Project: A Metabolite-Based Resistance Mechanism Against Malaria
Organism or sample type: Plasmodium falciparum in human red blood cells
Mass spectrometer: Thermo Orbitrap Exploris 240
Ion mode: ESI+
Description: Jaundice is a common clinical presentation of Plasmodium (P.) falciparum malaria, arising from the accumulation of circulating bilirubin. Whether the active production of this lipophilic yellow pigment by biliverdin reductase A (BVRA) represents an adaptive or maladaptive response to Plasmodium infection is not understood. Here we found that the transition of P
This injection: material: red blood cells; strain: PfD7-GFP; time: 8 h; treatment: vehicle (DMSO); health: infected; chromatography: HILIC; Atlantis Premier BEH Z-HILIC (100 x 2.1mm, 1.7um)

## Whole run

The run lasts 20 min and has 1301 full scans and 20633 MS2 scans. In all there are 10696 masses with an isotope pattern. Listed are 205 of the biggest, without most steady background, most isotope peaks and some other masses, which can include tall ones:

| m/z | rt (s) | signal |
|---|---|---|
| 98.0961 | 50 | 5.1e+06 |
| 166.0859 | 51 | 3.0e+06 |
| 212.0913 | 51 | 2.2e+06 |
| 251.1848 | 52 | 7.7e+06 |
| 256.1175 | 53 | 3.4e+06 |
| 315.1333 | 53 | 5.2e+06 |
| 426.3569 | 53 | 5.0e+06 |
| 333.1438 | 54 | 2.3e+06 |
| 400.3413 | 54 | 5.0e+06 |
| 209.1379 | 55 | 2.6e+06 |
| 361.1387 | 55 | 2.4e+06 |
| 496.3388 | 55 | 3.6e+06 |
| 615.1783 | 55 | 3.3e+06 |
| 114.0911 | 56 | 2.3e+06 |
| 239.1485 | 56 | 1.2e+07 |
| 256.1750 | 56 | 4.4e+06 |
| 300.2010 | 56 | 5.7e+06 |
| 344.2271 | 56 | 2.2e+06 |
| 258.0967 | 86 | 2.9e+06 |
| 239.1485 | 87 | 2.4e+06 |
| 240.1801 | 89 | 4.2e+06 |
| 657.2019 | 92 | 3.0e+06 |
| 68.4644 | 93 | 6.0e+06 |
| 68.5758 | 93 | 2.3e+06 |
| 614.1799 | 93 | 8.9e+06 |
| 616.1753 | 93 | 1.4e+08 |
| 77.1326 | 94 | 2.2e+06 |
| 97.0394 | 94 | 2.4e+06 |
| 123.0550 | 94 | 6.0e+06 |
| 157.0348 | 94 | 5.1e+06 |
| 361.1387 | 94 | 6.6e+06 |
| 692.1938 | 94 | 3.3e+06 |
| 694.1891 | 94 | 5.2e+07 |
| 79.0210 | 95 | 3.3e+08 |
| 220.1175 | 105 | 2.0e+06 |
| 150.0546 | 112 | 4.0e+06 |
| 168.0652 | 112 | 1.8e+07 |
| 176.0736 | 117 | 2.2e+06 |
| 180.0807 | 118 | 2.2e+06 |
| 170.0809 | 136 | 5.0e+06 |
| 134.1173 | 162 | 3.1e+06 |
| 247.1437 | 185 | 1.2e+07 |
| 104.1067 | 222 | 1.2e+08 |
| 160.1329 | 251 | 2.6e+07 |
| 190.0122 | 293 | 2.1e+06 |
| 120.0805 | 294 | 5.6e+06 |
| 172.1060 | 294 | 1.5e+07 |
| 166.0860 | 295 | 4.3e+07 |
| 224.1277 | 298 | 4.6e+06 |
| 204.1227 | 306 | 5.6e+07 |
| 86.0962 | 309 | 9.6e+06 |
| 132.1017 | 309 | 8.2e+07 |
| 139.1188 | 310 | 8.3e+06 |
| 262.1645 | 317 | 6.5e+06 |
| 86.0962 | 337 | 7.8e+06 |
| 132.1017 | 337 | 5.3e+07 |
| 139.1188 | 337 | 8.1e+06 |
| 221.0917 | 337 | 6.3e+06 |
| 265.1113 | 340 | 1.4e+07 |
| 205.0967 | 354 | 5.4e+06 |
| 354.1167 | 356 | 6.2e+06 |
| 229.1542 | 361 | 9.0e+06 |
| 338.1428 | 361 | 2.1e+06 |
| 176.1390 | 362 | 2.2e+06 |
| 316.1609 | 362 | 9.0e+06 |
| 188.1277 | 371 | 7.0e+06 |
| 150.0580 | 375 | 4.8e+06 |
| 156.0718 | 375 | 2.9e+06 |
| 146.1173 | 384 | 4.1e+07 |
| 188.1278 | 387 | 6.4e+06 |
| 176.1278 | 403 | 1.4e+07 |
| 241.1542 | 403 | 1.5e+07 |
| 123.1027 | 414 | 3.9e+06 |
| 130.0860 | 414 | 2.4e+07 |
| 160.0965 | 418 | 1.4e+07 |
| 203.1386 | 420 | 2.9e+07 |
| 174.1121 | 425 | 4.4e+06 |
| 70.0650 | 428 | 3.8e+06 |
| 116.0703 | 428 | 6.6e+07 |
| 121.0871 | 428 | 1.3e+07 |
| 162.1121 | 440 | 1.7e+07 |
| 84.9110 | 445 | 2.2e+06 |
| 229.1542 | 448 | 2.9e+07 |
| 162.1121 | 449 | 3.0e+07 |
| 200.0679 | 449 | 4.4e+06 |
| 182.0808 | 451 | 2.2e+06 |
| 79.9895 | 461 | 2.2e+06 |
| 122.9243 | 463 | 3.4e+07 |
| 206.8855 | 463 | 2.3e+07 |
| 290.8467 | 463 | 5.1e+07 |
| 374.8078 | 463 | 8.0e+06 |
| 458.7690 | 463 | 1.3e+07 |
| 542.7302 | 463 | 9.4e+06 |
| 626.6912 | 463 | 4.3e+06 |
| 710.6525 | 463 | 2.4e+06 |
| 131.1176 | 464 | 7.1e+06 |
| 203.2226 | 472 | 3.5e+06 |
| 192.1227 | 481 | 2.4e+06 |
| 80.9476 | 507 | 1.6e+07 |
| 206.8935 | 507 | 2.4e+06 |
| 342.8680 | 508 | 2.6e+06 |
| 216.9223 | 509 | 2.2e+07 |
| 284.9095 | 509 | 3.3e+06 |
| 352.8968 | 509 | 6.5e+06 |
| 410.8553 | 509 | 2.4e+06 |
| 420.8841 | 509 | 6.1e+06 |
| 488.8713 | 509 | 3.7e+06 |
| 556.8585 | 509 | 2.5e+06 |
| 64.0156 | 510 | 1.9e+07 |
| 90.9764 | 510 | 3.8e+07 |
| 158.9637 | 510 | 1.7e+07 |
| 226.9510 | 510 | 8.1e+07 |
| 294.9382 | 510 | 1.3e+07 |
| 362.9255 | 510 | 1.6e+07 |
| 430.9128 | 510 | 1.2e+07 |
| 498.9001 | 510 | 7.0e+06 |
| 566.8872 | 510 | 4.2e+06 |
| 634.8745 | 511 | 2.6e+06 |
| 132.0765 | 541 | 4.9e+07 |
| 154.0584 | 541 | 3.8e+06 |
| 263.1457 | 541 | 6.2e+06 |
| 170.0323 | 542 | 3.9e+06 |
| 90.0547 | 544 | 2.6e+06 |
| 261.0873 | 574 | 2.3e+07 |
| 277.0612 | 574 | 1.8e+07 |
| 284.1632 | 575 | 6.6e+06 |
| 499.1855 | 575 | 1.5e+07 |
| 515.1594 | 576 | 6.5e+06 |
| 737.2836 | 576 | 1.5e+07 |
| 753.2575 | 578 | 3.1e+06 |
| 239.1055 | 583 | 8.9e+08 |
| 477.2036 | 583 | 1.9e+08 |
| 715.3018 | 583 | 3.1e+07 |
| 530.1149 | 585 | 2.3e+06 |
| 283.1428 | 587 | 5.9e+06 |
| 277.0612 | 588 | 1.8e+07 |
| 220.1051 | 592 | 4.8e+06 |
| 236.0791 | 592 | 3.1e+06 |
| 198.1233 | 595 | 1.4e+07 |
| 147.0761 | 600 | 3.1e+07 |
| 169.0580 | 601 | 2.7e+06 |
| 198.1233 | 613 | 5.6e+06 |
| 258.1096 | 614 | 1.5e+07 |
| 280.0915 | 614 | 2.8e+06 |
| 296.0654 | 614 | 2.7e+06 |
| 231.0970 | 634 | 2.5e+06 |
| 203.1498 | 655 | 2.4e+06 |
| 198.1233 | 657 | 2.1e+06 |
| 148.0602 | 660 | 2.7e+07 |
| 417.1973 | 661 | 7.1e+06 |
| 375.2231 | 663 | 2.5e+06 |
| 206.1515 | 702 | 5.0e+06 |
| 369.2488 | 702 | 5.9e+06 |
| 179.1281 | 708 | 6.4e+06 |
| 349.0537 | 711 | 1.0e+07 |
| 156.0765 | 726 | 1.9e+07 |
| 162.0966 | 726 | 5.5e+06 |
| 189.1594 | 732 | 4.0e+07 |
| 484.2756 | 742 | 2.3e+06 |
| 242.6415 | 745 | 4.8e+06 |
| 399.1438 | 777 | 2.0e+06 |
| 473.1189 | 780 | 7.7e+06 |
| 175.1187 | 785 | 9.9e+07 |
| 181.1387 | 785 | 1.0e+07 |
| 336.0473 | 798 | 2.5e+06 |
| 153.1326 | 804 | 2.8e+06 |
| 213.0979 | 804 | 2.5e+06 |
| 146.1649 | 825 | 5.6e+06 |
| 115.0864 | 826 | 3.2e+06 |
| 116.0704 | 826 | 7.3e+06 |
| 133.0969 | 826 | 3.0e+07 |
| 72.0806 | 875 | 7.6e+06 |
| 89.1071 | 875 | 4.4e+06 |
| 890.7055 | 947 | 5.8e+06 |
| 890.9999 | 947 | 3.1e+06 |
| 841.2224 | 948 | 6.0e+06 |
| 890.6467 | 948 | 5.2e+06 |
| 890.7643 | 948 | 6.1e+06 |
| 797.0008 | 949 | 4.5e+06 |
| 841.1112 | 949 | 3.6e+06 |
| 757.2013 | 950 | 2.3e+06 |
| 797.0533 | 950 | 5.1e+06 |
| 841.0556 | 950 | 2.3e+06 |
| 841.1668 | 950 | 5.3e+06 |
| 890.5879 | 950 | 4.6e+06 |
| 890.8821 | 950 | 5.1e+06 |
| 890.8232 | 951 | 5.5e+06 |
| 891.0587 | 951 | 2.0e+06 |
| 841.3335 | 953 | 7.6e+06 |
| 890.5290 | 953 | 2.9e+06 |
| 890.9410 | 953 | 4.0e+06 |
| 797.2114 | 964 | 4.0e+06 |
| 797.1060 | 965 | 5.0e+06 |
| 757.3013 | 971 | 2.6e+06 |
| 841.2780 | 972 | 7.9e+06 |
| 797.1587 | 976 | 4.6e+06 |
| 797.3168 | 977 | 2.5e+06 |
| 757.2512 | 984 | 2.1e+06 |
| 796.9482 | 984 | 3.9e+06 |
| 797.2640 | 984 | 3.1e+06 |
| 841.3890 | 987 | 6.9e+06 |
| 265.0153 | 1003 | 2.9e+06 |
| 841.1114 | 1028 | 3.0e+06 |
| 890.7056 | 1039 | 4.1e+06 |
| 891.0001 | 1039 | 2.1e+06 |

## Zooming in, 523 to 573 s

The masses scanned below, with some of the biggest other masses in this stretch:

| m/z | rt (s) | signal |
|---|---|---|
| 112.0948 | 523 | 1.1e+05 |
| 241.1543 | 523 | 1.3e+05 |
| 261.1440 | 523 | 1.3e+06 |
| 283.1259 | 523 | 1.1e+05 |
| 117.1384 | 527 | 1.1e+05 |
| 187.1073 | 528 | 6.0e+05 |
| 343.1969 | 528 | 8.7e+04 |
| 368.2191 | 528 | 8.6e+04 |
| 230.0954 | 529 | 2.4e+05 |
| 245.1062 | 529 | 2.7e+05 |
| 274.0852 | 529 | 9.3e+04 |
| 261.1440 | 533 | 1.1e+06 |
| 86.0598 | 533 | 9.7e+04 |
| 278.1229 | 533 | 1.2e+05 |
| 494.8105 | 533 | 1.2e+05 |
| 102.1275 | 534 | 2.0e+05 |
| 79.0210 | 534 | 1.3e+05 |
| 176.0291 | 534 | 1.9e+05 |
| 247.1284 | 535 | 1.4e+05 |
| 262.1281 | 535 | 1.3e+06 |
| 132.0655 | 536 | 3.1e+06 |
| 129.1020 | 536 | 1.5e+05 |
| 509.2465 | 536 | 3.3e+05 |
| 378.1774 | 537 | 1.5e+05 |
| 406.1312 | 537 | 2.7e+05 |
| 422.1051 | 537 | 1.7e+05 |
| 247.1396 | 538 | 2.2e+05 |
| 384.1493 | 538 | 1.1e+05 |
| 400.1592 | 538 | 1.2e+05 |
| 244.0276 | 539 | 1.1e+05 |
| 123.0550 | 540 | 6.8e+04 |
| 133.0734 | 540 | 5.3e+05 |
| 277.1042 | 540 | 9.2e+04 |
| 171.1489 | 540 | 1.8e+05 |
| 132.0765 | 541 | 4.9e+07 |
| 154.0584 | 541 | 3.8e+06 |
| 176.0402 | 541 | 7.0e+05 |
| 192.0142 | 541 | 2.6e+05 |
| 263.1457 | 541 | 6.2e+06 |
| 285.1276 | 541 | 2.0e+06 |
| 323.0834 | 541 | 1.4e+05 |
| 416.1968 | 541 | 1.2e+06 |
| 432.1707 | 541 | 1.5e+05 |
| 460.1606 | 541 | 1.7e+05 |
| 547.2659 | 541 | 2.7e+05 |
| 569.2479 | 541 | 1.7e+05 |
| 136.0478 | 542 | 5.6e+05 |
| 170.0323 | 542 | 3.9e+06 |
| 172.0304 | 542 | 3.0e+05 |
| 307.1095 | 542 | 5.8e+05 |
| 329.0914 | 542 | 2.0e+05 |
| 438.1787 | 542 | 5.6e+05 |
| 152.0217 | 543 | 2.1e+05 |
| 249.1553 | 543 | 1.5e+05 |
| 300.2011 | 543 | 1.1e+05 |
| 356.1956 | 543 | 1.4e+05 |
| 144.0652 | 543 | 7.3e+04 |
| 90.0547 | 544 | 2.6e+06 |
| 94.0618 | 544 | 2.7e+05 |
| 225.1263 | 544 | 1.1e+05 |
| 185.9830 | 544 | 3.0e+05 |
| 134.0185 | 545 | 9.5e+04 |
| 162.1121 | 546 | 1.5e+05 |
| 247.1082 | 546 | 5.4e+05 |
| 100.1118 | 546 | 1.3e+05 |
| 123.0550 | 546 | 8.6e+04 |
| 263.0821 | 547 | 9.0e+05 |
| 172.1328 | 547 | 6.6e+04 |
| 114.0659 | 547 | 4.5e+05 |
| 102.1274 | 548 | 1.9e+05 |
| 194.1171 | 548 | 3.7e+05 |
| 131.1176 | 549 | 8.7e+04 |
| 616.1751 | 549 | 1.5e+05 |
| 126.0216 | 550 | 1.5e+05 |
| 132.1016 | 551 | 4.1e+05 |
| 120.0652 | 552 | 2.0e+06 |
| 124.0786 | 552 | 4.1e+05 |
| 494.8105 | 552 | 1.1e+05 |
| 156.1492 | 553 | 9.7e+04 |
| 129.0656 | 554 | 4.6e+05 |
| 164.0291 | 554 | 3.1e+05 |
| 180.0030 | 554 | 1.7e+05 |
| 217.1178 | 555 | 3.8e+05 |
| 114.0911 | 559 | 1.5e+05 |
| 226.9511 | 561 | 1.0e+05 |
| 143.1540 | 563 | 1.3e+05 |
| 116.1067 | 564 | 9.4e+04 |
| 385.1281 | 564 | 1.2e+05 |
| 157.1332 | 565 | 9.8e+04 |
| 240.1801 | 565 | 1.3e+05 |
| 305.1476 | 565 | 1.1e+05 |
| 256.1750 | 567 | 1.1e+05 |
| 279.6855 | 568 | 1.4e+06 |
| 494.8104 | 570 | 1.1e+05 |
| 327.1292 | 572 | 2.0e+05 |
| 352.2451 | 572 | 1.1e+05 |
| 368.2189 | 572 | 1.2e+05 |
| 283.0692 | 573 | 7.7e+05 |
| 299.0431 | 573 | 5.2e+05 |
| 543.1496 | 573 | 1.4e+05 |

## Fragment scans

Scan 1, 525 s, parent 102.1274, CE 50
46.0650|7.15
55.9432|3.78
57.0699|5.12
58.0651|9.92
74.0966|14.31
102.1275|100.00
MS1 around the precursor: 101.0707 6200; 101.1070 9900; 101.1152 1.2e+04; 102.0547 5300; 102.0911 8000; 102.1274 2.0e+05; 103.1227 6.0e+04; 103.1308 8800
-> Tentatively Triethylamine, CCN(CC)CC (C6H15N, [M+H]+). Confidence 0.51. Class: Organonitrogen compounds.
Annotated peaks:
46.0650 = C2H8N+ loss of C4H8
57.0699 = C4H9+ loss of C2H7N
58.0651 = C3H8N+ loss of C3H8
74.0966 = C4H12N+ loss of C2H4
102.1275 = C6H16N+ precursor
Structure candidates for C6H15N [M+H]+, most likely first:
Triethylamine, CCN(CC)CC (0.51)
hexylamine, CCCCCCN (0.10)
none of these (0.39)

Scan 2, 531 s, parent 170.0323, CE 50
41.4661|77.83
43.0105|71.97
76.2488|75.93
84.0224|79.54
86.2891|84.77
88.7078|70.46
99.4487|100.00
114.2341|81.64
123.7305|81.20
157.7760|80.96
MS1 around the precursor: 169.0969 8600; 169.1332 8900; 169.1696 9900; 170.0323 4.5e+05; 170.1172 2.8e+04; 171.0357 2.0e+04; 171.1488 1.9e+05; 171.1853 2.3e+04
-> Composition C4H9KN3O2+; not identified further. Another ion of the same compound would help confirm this. Some main peaks are unassigned, so the spectrum may be mixed.

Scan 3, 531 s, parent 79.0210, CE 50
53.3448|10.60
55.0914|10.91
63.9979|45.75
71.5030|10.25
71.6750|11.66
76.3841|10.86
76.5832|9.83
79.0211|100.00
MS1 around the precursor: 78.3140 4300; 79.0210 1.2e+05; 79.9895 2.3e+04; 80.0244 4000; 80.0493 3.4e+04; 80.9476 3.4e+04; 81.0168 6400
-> Composition C2H7OS+; not identified further. A better scan would help confirm this.

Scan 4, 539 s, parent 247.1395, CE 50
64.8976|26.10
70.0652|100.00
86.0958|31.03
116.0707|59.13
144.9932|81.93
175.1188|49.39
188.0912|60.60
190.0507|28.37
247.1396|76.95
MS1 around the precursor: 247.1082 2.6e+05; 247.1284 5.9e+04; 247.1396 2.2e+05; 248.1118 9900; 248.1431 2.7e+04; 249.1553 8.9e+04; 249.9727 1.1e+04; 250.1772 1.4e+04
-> Ion formula probably C9H19N4O4+. A better scan would help confirm this. Confidence 0.87. The spectrum may be mixed.
Annotated peaks:
70.0652 = C4H8N+
86.0958 = C5H12N+
116.0707 = C5H10NO2+
175.1188 = C6H15N4O2+ loss of C3H4O2
188.0912 = C8H14NO4+ loss of CH5N3
247.1396 = C9H19N4O4+ precursor

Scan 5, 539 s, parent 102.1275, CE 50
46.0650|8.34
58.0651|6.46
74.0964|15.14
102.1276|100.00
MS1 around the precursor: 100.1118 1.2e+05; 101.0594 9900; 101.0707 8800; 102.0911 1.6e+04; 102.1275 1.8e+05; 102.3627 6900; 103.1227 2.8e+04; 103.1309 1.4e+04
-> Likely Triethylamine, CCN(CC)CC (C6H15N, [M+H]+). Confidence 0.71. Class: Organonitrogen compounds.
Annotated peaks:
46.0650 = C2H8N+ loss of C4H8
58.0651 = C3H8N+ loss of C3H8
74.0964 = C4H12N+ loss of C2H4
102.1276 = C6H16N+ precursor
Structure candidates for C6H15N [M+H]+, most likely first:
Triethylamine, CCN(CC)CC (0.71)
none of these (0.29)

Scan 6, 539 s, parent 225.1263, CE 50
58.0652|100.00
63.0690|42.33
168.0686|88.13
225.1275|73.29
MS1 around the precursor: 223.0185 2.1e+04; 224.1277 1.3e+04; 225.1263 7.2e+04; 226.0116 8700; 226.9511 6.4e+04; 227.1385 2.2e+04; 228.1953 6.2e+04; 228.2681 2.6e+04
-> C8H21N2O3S+; most likely C8H20N2O3S as [M+H]+. No structure assigned. Confidence 0.80.
Annotated peaks:
58.0652 = C3H8N+
168.0686 = C5H14NO3S+ loss of C3H7N
225.1275 = C8H21N2O3S+ precursor

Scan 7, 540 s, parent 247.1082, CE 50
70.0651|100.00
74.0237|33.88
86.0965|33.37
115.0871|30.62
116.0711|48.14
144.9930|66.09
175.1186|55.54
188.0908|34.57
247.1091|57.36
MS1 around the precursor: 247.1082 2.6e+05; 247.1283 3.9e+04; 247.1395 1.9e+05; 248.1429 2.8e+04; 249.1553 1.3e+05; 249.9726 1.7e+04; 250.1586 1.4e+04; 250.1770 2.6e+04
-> Comes out with scan 6, and the two masses fit one molecule, C8H20N2O3S, as [M+H]+ there and [M+Na]+ here. The ion is then C8H20N2NaO3S+.
Annotated peaks:
70.0651 = C4H8N+
74.0237 = C2H4NO2+
86.0965 = C5H12N+
115.0871 = C5H11N2O+
116.0711 = C5H10NO2+
144.9930 = C3H6NaO3S+
247.1091 = C8H20N2NaO3S+ precursor

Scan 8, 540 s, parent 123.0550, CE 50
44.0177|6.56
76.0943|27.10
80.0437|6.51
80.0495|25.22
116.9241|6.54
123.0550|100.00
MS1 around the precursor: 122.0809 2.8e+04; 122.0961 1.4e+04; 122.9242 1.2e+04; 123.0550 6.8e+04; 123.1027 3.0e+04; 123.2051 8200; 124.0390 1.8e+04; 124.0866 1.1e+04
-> Ion formula probably C6H7N2O+.

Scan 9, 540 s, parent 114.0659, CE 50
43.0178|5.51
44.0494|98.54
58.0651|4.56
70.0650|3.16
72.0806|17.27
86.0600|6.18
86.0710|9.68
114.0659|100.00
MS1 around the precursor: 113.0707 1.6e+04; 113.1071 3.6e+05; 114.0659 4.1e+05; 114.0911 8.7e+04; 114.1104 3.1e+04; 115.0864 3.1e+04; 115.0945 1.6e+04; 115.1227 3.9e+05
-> Likely Creatinine, CN1CC(=O)NC1=N (C4H7N3O, [M+H]+). Confidence 0.87. Class: Carboxylic acids and derivatives.
Annotated peaks:
43.0178 = C2H3O+ loss of C2H5N3
44.0494 = C2H6N+ loss of C2H2N2O
58.0651 = C3H8N+ loss of CN2O
86.0710 = C3H8N3+ loss of CO
114.0659 = C4H8N3O+ precursor
Structure candidates for C4H7N3O [M+H]+, most likely first:
Creatinine, CN1CC(=O)NC1=N (0.87)
none of these (0.13)

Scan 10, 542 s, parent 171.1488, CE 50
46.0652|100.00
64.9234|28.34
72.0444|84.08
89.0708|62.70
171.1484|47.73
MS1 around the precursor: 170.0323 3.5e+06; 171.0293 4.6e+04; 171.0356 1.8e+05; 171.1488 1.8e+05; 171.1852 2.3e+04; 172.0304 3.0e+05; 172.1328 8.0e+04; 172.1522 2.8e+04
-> C9H19N2O+; most likely C9H18N2O as [M+H]+. No structure assigned. Confidence 0.89. Class: Organic carbonic acids and derivatives. The spectrum may be mixed.
Annotated peaks:
46.0652 = C2H8N+
72.0444 = C3H6NO+ loss of C6H13N
89.0708 = C3H9N2O+ loss of C6H10
171.1484 = C9H19N2O+ precursor
Structure candidates for C9H18N2O [M+H]+, most likely first:
1-Cyclohexyl-3-ethylurea, CCNC(=O)NC1CCCCC1 (0.15)
3-Cyclohexyl-1,1-dimethylurea, CN(C)C(=O)NC1CCCCC1 (0.06)
none of these (0.79)

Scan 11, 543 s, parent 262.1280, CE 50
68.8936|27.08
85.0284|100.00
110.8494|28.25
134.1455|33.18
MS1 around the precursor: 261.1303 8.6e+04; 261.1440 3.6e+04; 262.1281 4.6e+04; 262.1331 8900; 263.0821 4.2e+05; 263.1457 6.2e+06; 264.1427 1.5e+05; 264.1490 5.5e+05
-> Ion formula probably C11H20NO6+. Confidence 0.89.
Annotated peaks:
85.0284 = C4H5O2+

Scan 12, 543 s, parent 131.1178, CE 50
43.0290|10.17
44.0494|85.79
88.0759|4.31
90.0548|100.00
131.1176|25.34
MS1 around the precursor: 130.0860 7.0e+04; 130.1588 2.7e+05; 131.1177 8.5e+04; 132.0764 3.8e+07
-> Composition C6H15N2O+; not identified further.

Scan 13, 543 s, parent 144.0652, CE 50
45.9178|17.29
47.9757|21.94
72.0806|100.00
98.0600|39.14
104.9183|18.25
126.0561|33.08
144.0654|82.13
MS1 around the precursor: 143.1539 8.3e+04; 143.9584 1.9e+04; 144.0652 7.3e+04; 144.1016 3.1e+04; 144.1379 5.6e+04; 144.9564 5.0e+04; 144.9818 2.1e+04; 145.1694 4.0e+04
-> C6H10NO3+; most likely C6H9NO3 as [M+H]+. No structure assigned. Confidence 0.74. The spectrum may be mixed.
Annotated peaks:
72.0806 = C4H10N+ loss of C2O3
98.0600 = C5H8NO+ loss of CH2O2
144.0654 = C6H10NO3+ precursor
Structure candidates for C6H9NO3 [M+H]+, most likely first:
Trimethadione, CN1C(=O)OC(C)(C)C1=O (0.16)
5,6-dimethylmorpholine-2,3-dione, CC1NC(=O)C(=O)OC1C (0.04)
none of these (0.80)

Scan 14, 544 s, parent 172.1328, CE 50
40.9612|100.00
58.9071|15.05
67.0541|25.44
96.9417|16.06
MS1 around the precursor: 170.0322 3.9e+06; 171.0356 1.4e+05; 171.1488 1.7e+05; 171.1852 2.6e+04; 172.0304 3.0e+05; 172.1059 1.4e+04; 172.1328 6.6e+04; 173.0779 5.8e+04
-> Composition C9H18NO2+; not identified further. Some main peaks are unassigned, so the spectrum may be mixed. The spectrum may be mixed.

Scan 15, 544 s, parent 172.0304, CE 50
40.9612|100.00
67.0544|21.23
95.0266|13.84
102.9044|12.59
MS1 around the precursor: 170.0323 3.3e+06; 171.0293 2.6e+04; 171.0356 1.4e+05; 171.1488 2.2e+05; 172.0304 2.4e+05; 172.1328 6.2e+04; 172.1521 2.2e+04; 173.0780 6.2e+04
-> Reads as inorganic or metal-containing ion. Confidence 0.65.

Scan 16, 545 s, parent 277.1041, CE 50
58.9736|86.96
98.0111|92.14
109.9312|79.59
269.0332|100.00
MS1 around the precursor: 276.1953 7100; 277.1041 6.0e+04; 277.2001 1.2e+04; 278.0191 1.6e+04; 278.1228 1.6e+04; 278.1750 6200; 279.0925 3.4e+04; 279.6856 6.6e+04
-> Composition C10H22KO6+; not identified further. Another ion of the same compound would help confirm this. Some main peaks are unassigned, so the spectrum may be mixed.

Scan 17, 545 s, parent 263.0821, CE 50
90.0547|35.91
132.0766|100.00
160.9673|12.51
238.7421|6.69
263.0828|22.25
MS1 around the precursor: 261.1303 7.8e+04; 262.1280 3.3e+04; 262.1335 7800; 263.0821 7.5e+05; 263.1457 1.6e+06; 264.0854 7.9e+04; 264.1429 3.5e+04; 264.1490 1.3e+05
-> Appears at about the same time as scan 6, and the two masses fit one molecule, C8H20N2O3S, as [M+H]+ there and [M+K]+ here. So this ion is probably C8H20KN2O3S+.

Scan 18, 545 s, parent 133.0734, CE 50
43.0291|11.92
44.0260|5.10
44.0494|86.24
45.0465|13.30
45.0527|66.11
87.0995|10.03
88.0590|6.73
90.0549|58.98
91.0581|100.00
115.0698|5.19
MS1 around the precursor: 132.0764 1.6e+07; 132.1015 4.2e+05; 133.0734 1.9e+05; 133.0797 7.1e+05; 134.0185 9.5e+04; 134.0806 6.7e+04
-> By mass alone: 90.0549 C3H8NO2+, 44.0494 C2H6N+. Formula: undetermined. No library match. The spectrum may be mixed.

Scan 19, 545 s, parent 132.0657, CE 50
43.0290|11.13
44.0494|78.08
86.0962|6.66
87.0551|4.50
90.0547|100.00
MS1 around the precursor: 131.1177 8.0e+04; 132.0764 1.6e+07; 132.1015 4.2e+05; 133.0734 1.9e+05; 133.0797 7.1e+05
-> Tentatively N-acetylalanine, CC(=O)NC(C)C(=O)O (C5H9NO3, [M+H]+). Confidence 0.53. Class: Carboxylic acids and derivatives. A better scan would help confirm this. The spectrum may be mixed.
Annotated peaks:
44.0494 = C2H6N+ loss of C3H4O3
90.0547 = C3H8NO2+ loss of C2H2O
Structure candidates for C5H9NO3 [M+H]+, most likely first:
N-acetylalanine, CC(=O)NC(C)C(=O)O (0.53)
none of these (0.47)

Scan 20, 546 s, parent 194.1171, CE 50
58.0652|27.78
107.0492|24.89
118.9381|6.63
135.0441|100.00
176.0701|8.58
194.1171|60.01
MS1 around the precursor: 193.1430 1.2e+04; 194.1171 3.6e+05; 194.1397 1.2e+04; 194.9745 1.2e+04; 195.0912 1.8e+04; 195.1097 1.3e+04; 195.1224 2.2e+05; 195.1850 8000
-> Neutral losses: C3H9N to 135.0441. By mass alone: 107.0492 C7H7O+, 58.0652 C3H8N+. Formula: undetermined. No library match.

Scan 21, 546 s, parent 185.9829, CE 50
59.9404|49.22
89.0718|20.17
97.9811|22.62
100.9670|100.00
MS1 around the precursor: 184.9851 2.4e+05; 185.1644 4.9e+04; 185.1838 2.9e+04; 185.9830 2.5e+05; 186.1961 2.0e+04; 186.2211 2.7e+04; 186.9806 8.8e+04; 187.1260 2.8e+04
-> Reads as inorganic or metal-containing ion. Confidence 0.65.

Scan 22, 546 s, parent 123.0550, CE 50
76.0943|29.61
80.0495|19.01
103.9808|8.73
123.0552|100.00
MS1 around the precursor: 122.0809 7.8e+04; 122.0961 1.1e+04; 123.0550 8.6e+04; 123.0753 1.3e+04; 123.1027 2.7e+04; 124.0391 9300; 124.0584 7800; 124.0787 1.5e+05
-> Ion formula probably C6H7N2O+.

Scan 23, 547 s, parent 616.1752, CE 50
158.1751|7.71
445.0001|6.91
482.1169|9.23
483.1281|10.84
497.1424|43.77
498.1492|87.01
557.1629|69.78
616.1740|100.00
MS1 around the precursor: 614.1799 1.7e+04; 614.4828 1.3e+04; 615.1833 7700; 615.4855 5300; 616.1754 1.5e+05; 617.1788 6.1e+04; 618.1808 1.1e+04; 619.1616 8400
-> Candidate ion formulas, none certain: C24H36NNaO14P+, score 0.22. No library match.

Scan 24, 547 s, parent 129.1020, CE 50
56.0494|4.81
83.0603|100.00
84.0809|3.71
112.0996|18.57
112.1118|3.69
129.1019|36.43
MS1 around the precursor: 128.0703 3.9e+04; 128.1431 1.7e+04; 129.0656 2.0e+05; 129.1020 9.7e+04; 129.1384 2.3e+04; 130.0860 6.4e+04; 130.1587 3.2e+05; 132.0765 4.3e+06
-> C6H13N2O+; most likely C6H12N2O as [M+H]+. No structure assigned. Confidence 0.84. The spectrum may be mixed.
Annotated peaks:
56.0494 = C3H6N+ loss of C3H7NO
83.0603 = C4H7N2+ loss of C2H6O
129.1019 = C6H13N2O+ precursor

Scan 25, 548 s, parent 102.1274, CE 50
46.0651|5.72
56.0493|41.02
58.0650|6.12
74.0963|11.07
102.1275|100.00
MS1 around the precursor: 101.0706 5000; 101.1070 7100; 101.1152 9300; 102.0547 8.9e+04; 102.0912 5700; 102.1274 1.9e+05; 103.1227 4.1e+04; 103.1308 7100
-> C6H16N+; most likely C6H15N as [M+H]+. No structure assigned.

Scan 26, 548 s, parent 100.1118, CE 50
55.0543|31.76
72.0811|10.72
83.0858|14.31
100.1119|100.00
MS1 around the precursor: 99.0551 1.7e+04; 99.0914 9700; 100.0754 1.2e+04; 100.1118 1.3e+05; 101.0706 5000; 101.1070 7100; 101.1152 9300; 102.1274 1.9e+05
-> C6H14N+; most likely C6H13N as [M+H]+. No structure assigned. Confidence 0.88. Class: Organonitrogen compounds.
Annotated peaks:
55.0543 = C4H7+ loss of C2H7N
72.0811 = C4H10N+ loss of C2H4
83.0858 = C6H11+ loss of NH3
100.1119 = C6H14N+ precursor
Structure candidates for C6H13N [M+H]+, most likely first:
Cyclohexylamine, NC1CCCCC1 (0.12)
2,2,3,3-tetramethylaziridine, CC1(C)NC1(C)C (0.04)
none of these (0.84)

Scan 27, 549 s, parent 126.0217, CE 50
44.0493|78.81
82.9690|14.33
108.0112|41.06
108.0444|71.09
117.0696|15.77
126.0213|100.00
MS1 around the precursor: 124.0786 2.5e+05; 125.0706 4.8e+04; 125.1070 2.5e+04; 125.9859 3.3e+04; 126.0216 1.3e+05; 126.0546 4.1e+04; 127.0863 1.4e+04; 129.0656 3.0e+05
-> Likely Taurine, NCCS(=O)(=O)O (C2H7NO3S, [M+H]+). Confidence 0.83. Class: Organic sulfonic acids and derivatives. A better scan would help confirm this.
Annotated peaks:
44.0493 = C2H6N+ loss of H2O3S
108.0112 = C2H6NO2S+ loss of H2O
126.0213 = C2H8NO3S+ precursor
Structure candidates for C2H7NO3S [M+H]+, most likely first:
Taurine, NCCS(=O)(=O)O (0.83)
none of these (0.17)

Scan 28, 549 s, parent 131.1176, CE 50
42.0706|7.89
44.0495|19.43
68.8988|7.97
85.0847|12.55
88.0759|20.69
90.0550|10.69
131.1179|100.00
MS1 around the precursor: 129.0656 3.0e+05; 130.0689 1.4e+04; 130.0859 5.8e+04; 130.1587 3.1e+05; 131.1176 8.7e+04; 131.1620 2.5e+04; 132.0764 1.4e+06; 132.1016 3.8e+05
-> C6H15N2O+; most likely C6H14N2O as [M+H]+. No structure assigned. A better scan would help confirm this. Confidence 0.75.
Annotated peaks:
44.0495 = C2H6N+ loss of C4H9NO
88.0759 = C4H10NO+ loss of C2H5N
131.1179 = C6H15N2O+ precursor

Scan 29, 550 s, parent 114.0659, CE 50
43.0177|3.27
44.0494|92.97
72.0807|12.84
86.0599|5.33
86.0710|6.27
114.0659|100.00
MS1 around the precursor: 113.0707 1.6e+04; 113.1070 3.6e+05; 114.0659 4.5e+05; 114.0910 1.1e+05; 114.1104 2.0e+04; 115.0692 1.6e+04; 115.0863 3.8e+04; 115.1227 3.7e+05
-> Likely Creatinine, CN1CC(=O)NC1=N (C4H7N3O, [M+H]+). Confidence 0.87. Class: Carboxylic acids and derivatives.
Annotated peaks:
44.0494 = C2H6N+ loss of C2H2N2O
86.0710 = C3H8N3+ loss of CO
114.0659 = C4H8N3O+ precursor
Structure candidates for C4H7N3O [M+H]+, most likely first:
Creatinine, CN1CC(=O)NC1=N (0.87)
none of these (0.13)

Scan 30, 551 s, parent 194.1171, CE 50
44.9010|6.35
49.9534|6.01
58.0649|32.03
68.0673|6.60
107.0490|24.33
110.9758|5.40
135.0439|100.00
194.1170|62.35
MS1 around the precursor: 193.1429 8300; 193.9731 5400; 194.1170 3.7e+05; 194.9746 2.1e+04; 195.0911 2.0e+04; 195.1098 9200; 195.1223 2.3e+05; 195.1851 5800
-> Neutral losses: C3H9N to 135.0439. By mass alone: 107.0490 C7H7O+, 58.0649 C3H8N+. Formula: undetermined. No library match.

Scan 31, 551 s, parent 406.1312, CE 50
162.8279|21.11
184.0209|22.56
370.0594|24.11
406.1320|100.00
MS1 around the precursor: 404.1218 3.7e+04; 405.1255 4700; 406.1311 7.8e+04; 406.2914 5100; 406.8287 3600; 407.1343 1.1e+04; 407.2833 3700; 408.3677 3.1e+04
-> Composition C14H25NNaO11+; not identified further. Another ion of the same compound would help confirm this.

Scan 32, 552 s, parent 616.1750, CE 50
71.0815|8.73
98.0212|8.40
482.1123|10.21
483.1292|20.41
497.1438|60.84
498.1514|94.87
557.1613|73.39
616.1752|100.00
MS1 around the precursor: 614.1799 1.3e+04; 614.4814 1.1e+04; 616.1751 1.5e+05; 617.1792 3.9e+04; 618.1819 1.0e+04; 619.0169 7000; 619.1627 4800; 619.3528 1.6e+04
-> Candidate ion formulas, none certain: C35H29F3NO4S+, score 0.17. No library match.

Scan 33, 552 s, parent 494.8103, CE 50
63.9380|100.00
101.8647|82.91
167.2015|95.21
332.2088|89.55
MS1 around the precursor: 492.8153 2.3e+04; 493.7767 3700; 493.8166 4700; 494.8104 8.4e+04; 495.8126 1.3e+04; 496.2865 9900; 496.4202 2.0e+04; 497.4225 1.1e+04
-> Reads as inorganic or metal-containing ion. A better scan would help confirm this. Confidence 0.78.

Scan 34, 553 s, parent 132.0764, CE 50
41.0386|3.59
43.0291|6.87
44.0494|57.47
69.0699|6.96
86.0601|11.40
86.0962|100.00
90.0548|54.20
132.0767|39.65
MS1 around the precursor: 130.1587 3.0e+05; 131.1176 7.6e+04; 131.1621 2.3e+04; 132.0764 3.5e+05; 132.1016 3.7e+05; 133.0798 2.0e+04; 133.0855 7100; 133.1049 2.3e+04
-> This mass peaks at the same time as that of scan 2, and the two masses fit one molecule, C4H9N3O2, as [M+K]+ there and [M+H]+ here. That would make the ion C4H10N3O2+.
Annotated peaks:
44.0494 = C2H6N+ loss of C2H4N2O2
90.0548 = C3H8NO2+ loss of CH2N2
132.0767 = C4H10N3O2+ precursor

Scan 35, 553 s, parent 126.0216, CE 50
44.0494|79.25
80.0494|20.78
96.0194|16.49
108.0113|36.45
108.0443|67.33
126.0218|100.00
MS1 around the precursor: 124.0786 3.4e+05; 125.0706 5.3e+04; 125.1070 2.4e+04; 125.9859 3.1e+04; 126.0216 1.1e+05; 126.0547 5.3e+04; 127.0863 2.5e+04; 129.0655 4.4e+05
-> Likely Taurine, NCCS(=O)(=O)O (C2H7NO3S, [M+H]+). Confidence 0.83. Class: Organic sulfonic acids and derivatives. A better scan would help confirm this.
Annotated peaks:
44.0494 = C2H6N+ loss of H2O3S
108.0113 = C2H6NO2S+ loss of H2O
126.0218 = C2H8NO3S+ precursor
Structure candidates for C2H7NO3S [M+H]+, most likely first:
Taurine, NCCS(=O)(=O)O (0.83)
none of these (0.17)

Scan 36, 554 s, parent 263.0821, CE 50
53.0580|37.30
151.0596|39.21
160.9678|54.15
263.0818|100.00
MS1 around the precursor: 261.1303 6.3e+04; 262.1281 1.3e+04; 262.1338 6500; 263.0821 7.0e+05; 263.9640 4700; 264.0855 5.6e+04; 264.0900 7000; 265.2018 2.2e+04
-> This mass peaks at the same time as that of scan 6, and together they fit one molecule, C8H20N2O3S, as [M+H]+ there and [M+K]+ here. That would make the ion C8H20KN2O3S+.

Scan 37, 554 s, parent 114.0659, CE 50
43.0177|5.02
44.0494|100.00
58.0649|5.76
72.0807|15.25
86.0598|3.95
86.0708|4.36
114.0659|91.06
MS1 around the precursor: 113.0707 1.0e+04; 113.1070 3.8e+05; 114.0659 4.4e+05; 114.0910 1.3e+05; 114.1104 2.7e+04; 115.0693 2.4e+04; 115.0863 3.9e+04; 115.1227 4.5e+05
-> Likely Creatinine, CN1CC(=O)NC1=N (C4H7N3O, [M+H]+). Confidence 0.87. Class: Carboxylic acids and derivatives.
Annotated peaks:
43.0177 = C2H3O+ loss of C2H5N3
44.0494 = C2H6N+ loss of C2H2N2O
58.0649 = C3H8N+ loss of CN2O
86.0708 = C3H8N3+ loss of CO
114.0659 = C4H8N3O+ precursor
Structure candidates for C4H7N3O [M+H]+, most likely first:
Creatinine, CN1CC(=O)NC1=N (0.87)
none of these (0.13)

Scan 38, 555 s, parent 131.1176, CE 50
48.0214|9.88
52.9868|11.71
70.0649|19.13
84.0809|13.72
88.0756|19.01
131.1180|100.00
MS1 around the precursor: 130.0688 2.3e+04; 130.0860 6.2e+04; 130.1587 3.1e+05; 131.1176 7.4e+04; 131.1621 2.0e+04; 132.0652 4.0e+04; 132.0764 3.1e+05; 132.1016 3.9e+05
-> Tentatively 1-Piperazineethanol, OCCN1CCNCC1 (C6H14N2O, [M+H]+). Confidence 0.52.
Annotated peaks:
70.0649 = C4H8N+ loss of C2H7NO
84.0809 = C5H10N+ loss of CH5NO
88.0756 = C4H10NO+ loss of C2H5N
131.1180 = C6H15N2O+ precursor
Structure candidates for C6H14N2O [M+H]+, most likely first:
1-Piperazineethanol, OCCN1CCNCC1 (0.52)
none of these (0.48)

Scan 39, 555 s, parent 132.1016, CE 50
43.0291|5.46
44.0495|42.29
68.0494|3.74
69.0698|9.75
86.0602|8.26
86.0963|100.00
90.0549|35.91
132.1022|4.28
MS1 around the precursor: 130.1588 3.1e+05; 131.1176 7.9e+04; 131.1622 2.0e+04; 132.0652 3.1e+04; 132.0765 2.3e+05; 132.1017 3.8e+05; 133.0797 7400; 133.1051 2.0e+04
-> [M+H]+ of C6H13NO2; probably Leucine, CC(C)CC(N)C(=O)O or a near isomer. Confidence 0.80. Class: Carboxylic acids and derivatives.
Annotated peaks:
44.0495 = C2H6N+ loss of C4H8O2
69.0698 = C5H9+ loss of CH5NO2
86.0602 = C4H8NO+ loss of C2H6O
86.0963 = C5H12N+ loss of CH2O2
90.0549 = C3H8NO2+ loss of C3H6
132.1022 = C6H14NO2+ precursor

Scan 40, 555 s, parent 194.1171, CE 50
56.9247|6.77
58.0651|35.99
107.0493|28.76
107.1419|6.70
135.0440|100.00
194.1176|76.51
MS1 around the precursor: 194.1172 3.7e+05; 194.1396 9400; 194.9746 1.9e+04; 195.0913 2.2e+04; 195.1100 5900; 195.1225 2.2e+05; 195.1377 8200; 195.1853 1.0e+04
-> Neutral losses: C3H9N to 135.0440. By mass alone: 107.0493 C7H7O+, 58.0651 C3H8N+. Formula: undetermined. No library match.

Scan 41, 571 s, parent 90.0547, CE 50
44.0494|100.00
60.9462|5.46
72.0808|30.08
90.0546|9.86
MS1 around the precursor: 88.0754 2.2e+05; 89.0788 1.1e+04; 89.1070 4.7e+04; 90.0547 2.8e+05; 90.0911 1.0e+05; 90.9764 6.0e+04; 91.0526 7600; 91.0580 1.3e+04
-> Composition C3H8NO2+; not identified further. May be an in-source fragment. Confidence 1.00.
Annotated peaks:
44.0494 = C2H6N+ loss of CH2O2
90.0546 = C3H8NO2+ precursor

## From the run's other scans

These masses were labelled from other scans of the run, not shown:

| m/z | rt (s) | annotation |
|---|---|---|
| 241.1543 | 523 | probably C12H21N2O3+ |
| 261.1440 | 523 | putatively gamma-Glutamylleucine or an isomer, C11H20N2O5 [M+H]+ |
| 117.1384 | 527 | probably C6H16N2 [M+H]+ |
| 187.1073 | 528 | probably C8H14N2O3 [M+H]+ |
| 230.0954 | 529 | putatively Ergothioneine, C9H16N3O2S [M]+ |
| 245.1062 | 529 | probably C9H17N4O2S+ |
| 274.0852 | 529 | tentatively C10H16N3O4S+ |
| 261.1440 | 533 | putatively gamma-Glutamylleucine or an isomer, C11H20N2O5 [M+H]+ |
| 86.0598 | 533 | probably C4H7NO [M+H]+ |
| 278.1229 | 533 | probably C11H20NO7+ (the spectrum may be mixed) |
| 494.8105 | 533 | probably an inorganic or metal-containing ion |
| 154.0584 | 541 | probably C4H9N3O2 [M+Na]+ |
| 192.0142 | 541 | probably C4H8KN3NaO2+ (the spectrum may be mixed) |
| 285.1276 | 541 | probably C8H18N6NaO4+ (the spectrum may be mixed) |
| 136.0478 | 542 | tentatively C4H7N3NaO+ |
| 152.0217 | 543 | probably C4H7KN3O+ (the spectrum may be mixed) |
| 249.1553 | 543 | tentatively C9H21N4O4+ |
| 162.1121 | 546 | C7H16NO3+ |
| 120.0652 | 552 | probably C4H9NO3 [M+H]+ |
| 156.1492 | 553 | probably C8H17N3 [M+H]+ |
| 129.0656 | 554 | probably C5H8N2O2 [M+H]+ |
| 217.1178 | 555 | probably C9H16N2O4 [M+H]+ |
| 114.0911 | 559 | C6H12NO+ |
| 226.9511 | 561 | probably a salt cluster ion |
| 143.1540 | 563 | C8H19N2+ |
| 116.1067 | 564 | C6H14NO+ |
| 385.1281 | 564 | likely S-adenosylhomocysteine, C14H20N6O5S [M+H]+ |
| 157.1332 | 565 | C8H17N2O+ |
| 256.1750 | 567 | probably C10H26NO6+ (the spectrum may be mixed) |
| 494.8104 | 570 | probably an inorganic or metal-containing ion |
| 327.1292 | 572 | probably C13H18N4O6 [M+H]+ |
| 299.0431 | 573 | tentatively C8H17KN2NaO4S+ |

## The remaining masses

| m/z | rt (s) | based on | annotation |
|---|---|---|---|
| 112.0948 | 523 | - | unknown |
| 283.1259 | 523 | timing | probably [M+Na]+ of the molecule that gives 261.1440 (putatively gamma-Glutamylleucine or an isomer) |
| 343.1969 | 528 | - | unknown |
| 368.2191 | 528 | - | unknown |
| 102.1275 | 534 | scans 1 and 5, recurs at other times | likely Triethylamine, C6H15N [M+H]+, usually a lab contaminant (perhaps background, or a peak's tail) |
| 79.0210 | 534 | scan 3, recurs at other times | probably C2H7OS+ (perhaps background, or a peak's tail) |
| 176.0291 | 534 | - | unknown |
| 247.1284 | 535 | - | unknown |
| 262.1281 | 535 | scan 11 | tentatively C11H20NO6+ |
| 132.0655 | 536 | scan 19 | tentatively N-acetylalanine, C5H9NO3 [M+H]+ (the spectrum may be mixed) |
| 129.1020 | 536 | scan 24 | probably C6H12N2O [M+H]+ (the spectrum may be mixed) |
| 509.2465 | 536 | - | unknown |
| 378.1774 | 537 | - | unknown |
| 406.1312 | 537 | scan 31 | probably C14H25NNaO11+, which with 384.1493 and 422.1051 fits [M+Na]+ of C14H25NO11 |
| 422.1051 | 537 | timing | probably [M+K]+ of the molecule that gives 406.1312 (C14H25NO11) |
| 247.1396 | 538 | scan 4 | tentatively C9H19N4O4+ (the spectrum may be mixed) |
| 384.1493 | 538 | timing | probably [M+H]+ of the molecule that gives 406.1312 (C14H25NO11) |
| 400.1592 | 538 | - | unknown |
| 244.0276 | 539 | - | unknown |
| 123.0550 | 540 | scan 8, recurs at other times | tentatively C6H7N2O+ (perhaps background, or a peak's tail) |
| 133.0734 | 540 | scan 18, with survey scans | probably an isotope peak of 132.0765 |
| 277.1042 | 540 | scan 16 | probably C10H22KO6+ (the spectrum may be mixed) |
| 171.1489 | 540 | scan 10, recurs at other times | probably C9H18N2O [M+H]+ (the spectrum may be mixed) (perhaps background, or a peak's tail) |
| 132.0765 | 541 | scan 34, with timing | probably [M+H]+ of the molecule that gives 154.0584 (C4H9N3O2) |
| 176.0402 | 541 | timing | probably [M+2Na-H]+ of the molecule that gives 154.0584 (C4H9N3O2) |
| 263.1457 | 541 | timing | probably [2M+H]+ of the molecule that gives 154.0584 (C4H9N3O2) |
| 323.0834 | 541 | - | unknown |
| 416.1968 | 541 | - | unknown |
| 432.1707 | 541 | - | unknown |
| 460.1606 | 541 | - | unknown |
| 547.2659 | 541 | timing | probably [2M+Na]+ of the molecule that gives 285.1276 (C8H18N6O4) |
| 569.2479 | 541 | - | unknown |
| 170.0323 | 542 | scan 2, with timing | probably [M+K]+ of the molecule that gives 154.0584 (C4H9N3O2) |
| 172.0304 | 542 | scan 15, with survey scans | probably an isotope peak of 170.0323 |
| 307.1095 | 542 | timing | probably [M+2Na-H]+ of the molecule that gives 285.1276 (C8H18N6O4) |
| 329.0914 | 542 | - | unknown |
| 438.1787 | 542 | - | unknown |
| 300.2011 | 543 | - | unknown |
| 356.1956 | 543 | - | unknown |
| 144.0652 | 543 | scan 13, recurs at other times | probably C6H9NO3 [M+H]+ (the spectrum may be mixed) (perhaps background, or a peak's tail) |
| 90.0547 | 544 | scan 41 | C3H8NO2+ |
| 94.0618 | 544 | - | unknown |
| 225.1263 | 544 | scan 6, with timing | probably [M+H]+ of the molecule that gives 247.1082 (C8H20N2O3S) |
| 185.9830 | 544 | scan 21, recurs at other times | probably an inorganic or metal-containing ion (perhaps background, or a peak's tail) |
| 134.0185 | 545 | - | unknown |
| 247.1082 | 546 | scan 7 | probably C8H20N2O3S [M+Na]+ |
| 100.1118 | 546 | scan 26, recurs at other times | probably C6H13N [M+H]+ (perhaps background, or a peak's tail) |
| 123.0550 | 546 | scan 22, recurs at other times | tentatively C6H7N2O+ (perhaps background, or a peak's tail) |
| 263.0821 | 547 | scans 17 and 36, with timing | probably [M+K]+ of the molecule that gives 247.1082 (C8H20N2O3S) |
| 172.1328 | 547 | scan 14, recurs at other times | probably C9H18NO2+ (the spectrum may be mixed) (perhaps background, or a peak's tail) |
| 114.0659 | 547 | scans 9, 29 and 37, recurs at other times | likely Creatinine, C4H7N3O [M+H]+ (perhaps background, or a peak's tail) |
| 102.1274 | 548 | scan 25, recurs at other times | probably C6H15N [M+H]+ (perhaps background, or a peak's tail) |
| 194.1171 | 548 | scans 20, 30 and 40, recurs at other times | unknown (perhaps background, or a peak's tail) |
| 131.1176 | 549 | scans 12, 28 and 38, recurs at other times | tentatively 1-Piperazineethanol, C6H14N2O [M+H]+, usually a lab contaminant (perhaps background, or a peak's tail) |
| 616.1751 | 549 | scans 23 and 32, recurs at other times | unknown (perhaps background, or a peak's tail) |
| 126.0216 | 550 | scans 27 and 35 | likely Taurine, C2H7NO3S [M+H]+ |
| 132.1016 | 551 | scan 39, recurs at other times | likely Leucine or an isomer, C6H13NO2 [M+H]+ (perhaps background, or a peak's tail) |
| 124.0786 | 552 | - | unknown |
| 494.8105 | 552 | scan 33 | probably an inorganic or metal-containing ion |
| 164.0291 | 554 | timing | probably [M+2Na-H]+ of the molecule that gives 120.0652 (C4H9NO3) |
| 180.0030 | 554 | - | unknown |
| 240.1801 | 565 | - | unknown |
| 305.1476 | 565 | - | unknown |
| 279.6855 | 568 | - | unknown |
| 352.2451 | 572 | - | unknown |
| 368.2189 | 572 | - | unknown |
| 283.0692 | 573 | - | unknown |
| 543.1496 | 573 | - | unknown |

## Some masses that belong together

- At 523 s, 2 masses probably come from one molecule, putatively gamma-Glutamylleucine or an isomer (C11H20N2O5): 261.1440 [M+H]+ and 283.1259 [M+Na]+.
- At 537 s, 3 masses probably come from one molecule, C14H25NO11: 406.1312 [M+Na]+, 384.1493 [M+H]+ and 422.1051 [M+K]+.
- At 541 s, 5 masses probably come from one molecule, C4H9N3O2: 154.0584 [M+Na]+, 132.0765 [M+H]+, 170.0323 [M+K]+, 176.0402 [M+2Na-H]+ and 263.1457 [2M+H]+.
- At 541 s, 3 masses probably come from one molecule, C8H18N6O4: 285.1276 [M+Na]+, 307.1095 [M+2Na-H]+ and 547.2659 [2M+Na]+.
- At 546 s, 3 masses probably come from one molecule, C8H20N2O3S: 247.1082 [M+Na]+, 225.1263 [M+H]+ and 263.0821 [M+K]+.
- At 552 s, 2 masses probably come from one molecule, C4H9NO3: 120.0652 [M+H]+ and 164.0291 [M+2Na-H]+.